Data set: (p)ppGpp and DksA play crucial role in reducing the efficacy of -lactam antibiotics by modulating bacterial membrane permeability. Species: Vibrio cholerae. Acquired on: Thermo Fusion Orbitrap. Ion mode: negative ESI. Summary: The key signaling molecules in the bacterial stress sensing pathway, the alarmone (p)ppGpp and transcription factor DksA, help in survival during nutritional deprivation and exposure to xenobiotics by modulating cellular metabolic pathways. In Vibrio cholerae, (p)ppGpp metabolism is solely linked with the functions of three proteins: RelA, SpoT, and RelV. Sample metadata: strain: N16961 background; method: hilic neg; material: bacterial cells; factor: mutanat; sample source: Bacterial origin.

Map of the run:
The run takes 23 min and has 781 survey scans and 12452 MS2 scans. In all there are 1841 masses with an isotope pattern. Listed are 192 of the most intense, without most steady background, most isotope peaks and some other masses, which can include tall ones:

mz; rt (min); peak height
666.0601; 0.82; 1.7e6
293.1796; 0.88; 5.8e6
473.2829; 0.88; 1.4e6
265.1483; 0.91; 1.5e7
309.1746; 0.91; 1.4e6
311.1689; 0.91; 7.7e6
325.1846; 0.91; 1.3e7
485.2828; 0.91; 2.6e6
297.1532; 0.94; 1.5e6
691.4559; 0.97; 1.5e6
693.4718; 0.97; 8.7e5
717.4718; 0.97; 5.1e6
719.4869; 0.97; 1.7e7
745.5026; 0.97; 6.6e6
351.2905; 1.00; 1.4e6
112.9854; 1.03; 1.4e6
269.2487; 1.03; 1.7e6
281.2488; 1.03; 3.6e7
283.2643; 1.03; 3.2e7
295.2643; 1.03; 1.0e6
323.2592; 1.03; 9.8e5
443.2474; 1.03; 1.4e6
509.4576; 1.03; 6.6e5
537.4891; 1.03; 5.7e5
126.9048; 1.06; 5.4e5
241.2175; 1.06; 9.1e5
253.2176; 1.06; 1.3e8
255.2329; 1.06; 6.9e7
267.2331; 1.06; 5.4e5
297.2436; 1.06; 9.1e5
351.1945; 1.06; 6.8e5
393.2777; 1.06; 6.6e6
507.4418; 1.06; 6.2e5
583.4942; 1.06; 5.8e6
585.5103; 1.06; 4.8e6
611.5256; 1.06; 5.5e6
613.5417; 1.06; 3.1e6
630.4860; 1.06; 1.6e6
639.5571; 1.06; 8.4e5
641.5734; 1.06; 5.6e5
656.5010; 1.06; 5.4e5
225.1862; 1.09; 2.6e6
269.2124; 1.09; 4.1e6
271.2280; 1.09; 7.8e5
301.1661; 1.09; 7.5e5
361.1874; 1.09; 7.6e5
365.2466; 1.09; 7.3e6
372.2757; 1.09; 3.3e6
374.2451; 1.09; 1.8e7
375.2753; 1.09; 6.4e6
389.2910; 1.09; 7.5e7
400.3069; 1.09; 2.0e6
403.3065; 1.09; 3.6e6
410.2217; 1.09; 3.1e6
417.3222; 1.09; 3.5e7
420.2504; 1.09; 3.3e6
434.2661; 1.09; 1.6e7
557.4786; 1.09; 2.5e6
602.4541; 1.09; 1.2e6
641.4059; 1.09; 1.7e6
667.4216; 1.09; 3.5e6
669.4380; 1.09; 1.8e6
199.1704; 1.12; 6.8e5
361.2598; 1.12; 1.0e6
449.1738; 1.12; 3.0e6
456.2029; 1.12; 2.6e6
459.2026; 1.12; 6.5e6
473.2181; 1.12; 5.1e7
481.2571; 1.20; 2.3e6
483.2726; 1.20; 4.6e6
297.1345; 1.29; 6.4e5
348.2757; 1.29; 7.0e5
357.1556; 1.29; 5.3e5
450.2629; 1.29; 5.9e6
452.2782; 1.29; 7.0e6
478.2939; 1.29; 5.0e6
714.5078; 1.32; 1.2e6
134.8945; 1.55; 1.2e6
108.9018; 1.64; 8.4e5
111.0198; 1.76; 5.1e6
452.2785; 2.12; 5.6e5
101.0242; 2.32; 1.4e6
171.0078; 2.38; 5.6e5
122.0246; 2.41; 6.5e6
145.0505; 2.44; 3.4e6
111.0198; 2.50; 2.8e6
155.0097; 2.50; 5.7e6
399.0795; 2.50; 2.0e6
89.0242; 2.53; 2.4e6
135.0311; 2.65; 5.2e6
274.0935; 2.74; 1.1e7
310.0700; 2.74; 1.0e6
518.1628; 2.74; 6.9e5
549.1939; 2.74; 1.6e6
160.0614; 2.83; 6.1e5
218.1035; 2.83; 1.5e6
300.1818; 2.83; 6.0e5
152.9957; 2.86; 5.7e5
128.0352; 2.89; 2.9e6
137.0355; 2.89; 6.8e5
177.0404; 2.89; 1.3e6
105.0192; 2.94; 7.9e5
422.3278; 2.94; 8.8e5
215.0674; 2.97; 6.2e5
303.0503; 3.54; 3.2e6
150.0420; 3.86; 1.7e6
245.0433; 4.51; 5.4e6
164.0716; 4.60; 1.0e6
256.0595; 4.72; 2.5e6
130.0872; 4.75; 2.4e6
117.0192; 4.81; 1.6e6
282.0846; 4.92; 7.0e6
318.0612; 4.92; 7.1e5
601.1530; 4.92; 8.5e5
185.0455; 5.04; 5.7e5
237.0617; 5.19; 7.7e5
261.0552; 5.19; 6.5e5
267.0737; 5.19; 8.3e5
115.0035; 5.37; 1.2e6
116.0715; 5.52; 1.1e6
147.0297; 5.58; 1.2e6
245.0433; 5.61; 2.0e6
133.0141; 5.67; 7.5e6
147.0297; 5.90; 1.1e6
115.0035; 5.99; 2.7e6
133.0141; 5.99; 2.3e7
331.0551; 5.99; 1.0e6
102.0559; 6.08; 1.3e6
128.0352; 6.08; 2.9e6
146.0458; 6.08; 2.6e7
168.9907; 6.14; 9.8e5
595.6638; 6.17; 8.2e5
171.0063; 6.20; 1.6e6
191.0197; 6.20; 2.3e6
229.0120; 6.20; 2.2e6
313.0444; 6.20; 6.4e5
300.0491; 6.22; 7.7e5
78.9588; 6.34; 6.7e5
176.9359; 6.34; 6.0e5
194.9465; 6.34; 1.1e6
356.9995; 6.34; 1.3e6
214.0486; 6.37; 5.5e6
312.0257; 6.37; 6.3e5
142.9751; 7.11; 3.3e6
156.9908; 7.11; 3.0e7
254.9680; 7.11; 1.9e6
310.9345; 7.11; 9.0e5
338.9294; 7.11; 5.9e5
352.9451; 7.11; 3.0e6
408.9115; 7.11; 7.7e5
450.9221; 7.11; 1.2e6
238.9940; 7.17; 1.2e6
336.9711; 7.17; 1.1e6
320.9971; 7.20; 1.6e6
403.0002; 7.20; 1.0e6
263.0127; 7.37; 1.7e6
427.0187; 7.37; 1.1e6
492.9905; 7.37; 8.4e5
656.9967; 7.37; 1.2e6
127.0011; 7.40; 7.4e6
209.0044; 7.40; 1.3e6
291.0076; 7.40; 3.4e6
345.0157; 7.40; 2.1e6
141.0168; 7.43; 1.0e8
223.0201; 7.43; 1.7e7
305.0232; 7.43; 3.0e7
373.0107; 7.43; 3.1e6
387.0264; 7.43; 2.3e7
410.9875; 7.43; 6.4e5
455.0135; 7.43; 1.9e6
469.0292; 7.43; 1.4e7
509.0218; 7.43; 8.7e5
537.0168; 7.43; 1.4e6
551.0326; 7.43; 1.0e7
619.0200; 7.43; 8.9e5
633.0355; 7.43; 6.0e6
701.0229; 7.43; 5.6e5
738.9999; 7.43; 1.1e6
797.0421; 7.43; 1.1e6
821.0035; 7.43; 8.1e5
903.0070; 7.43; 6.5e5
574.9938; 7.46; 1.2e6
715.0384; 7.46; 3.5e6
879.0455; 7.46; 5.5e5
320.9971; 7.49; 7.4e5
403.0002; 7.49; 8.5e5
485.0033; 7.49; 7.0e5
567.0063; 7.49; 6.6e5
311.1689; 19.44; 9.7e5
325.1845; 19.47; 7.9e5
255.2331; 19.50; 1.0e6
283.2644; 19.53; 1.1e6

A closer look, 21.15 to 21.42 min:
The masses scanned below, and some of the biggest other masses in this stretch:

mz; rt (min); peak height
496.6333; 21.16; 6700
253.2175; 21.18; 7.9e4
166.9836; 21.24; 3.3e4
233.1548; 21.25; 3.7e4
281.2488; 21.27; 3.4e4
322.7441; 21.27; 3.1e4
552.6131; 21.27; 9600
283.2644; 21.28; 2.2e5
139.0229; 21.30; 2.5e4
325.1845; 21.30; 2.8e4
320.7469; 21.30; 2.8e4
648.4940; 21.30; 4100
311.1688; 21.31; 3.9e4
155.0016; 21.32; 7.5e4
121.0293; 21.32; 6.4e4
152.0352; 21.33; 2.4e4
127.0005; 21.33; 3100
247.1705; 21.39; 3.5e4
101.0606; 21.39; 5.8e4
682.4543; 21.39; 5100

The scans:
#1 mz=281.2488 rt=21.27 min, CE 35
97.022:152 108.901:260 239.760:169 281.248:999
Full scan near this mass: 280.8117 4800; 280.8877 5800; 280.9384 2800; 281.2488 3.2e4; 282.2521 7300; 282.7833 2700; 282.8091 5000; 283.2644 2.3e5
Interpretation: Best ion formula, uncertain: C18H33O2-.

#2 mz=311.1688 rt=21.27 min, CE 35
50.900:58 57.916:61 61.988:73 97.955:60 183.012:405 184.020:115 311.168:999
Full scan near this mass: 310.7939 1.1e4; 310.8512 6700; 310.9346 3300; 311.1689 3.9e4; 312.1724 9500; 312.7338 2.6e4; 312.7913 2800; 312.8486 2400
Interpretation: Best ion formula, uncertain: C17H27O3S-.
Peak formulas, by exact mass:
183.012 C8H7O3S-
184.020 C8H8O3S-•
311.168 C17H27O3S- (precursor)

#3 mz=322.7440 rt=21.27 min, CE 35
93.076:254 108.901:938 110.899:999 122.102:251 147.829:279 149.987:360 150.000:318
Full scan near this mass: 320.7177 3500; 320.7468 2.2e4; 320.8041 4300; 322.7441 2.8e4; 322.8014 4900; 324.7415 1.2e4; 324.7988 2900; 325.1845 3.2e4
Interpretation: Reads as inorganic or metal-containing ion.

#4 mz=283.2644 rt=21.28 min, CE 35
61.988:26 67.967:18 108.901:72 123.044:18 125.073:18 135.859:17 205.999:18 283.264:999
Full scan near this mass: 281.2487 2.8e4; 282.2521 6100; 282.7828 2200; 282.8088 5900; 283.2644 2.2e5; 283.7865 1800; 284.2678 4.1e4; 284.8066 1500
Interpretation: Best ion formula, uncertain: C18H35O2-.

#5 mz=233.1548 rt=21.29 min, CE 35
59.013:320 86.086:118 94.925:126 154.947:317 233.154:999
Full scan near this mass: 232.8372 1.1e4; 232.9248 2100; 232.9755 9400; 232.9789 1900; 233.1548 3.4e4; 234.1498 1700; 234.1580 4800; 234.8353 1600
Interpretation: Best ion formula, uncertain: C15H21O2-. This scan alone may not settle the call.

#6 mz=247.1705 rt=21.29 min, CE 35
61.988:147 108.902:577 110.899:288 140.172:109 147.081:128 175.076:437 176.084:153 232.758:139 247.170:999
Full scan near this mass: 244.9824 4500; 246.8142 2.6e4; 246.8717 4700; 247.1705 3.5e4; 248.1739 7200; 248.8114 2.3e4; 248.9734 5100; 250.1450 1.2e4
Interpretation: Best ion formula, uncertain: C16H23O2-.

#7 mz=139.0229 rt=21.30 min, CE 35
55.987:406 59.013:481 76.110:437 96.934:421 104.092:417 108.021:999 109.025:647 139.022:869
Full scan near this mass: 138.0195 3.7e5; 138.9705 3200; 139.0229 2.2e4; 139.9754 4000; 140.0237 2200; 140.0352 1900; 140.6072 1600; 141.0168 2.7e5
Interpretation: Ion formula C6H4NO3-; adduct and structure open. What was isolated is the M+1 isotope of that ion.

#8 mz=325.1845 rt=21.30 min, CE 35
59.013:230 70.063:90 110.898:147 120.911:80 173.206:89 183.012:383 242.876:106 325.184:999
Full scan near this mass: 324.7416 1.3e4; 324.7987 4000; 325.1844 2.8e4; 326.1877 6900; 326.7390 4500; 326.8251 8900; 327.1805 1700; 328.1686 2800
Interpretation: Best ion formula, uncertain: C18H29O3S-.
Peak formulas, by exact mass:
59.013 C2H3O2-
183.012 C8H7O3S-
325.184 C18H29O3S- (precursor)

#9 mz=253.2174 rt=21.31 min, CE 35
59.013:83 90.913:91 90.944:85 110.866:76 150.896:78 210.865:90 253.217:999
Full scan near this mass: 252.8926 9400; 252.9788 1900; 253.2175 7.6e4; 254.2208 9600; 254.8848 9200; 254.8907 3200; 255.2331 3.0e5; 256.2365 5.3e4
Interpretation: Best ion formula, uncertain: C16H29O2-.

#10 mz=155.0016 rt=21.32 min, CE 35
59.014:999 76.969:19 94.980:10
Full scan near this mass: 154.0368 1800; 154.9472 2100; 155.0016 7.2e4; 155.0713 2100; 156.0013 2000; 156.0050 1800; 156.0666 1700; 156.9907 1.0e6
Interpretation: Best ion formula, uncertain: C3H7O5S-. This spectrum alone may not be enough to confirm it.
Peak formulas, by exact mass:
59.014 C2H3O2- (loss of CH4O3S)
Possible structures for C3H8O5S [M-H]- (probability):
LLQ, O=S(=O)(O)CC(O)CO: 45%
2,2-dihydroxypropane-1-sulfonic acid, CC(O)(O)CS(=O)(=O)O: 3%
other: 52%

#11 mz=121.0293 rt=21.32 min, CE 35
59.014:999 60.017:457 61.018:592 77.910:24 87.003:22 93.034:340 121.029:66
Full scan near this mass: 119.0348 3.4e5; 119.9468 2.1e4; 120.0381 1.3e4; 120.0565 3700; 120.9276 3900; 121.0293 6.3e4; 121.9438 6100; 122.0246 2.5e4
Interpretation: Ion C7H5O2-, likely [M-H]- of C7H6O2; structure open.

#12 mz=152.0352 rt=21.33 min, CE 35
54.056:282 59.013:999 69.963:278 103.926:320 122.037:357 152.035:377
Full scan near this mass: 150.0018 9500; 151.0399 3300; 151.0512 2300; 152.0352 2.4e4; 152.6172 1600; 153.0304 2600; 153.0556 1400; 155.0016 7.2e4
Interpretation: Ion C7H6NO3-, likely [M-H]- of C7H7NO3; structure open.

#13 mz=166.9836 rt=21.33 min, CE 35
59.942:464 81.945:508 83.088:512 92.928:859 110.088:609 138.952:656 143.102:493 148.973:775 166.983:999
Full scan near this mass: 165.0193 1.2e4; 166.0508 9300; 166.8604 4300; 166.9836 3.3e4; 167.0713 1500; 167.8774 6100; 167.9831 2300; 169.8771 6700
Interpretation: Reads as inorganic or metal-containing ion.

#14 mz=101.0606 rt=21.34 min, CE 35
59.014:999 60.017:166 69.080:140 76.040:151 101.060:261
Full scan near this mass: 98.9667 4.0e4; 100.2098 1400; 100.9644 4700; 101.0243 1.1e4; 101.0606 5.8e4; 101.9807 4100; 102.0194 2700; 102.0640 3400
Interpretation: Ion C5H9O2-, likely [M-H]- of C5H10O2; structure open.
Peak formulas, by exact mass:
59.014 C2H3O2- (loss of C3H6)
101.060 C5H9O2- (precursor)
Possible structures for C5H10O2 [M-H]- (probability):
Propyl acetate, CCCOC(C)=O: 7%
Isopropyl acetate, CC(=O)OC(C)C: 7%
Tetrahydrofurfuryl alcohol, OCC1CCCO1: 6%
Methyl butyrate, CCCC(=O)OC: 4%
other: 76%

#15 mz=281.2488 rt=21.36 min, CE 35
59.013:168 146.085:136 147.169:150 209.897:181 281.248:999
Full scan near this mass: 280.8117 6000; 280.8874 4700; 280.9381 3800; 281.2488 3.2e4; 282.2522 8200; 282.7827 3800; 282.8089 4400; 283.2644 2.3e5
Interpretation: Best ion formula, uncertain: C18H33O2-. This scan alone may not settle the call.

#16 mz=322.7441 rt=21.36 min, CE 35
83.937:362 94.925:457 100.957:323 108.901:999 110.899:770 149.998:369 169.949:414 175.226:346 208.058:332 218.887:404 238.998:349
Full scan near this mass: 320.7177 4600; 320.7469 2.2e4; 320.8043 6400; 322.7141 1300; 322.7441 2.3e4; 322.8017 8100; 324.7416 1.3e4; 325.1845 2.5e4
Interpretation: Reads as inorganic or metal-containing ion.

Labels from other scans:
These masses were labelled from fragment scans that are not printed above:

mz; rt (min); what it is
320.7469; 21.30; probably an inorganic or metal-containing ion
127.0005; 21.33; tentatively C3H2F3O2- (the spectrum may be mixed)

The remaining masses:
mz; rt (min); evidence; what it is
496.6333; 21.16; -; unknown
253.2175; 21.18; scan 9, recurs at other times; tentatively C16H29O2- (perhaps background, or a peak's tail)
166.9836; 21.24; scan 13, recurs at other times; probably an inorganic or metal-containing ion (perhaps background, or a peak's tail)
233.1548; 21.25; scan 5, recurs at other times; tentatively C15H21O2- (perhaps background, or a peak's tail)
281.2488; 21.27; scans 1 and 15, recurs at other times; tentatively C18H33O2- (perhaps background, or a peak's tail)
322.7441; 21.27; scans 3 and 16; probably an inorganic or metal-containing ion
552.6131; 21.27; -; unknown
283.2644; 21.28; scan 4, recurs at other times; tentatively C18H35O2- (perhaps background, or a peak's tail)
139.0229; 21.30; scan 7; perhaps an isotope peak of C6H4NO3-
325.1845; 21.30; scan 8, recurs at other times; tentatively C18H29O3S- (perhaps background, or a peak's tail)
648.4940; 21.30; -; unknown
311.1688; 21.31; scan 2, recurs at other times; tentatively C17H27O3S- (perhaps background, or a peak's tail)
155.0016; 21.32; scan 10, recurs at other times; tentatively C3H7O5S- (perhaps background, or a peak's tail)
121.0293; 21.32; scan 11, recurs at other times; probably C7H6O2 [M-H]- (perhaps background, or a peak's tail)
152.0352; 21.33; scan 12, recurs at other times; probably C7H7NO3 [M-H]- (perhaps background, or a peak's tail)
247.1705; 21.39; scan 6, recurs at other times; tentatively C16H23O2- (perhaps background, or a peak's tail)
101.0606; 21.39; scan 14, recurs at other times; probably C5H10O2 [M-H]- (perhaps background, or a peak's tail)
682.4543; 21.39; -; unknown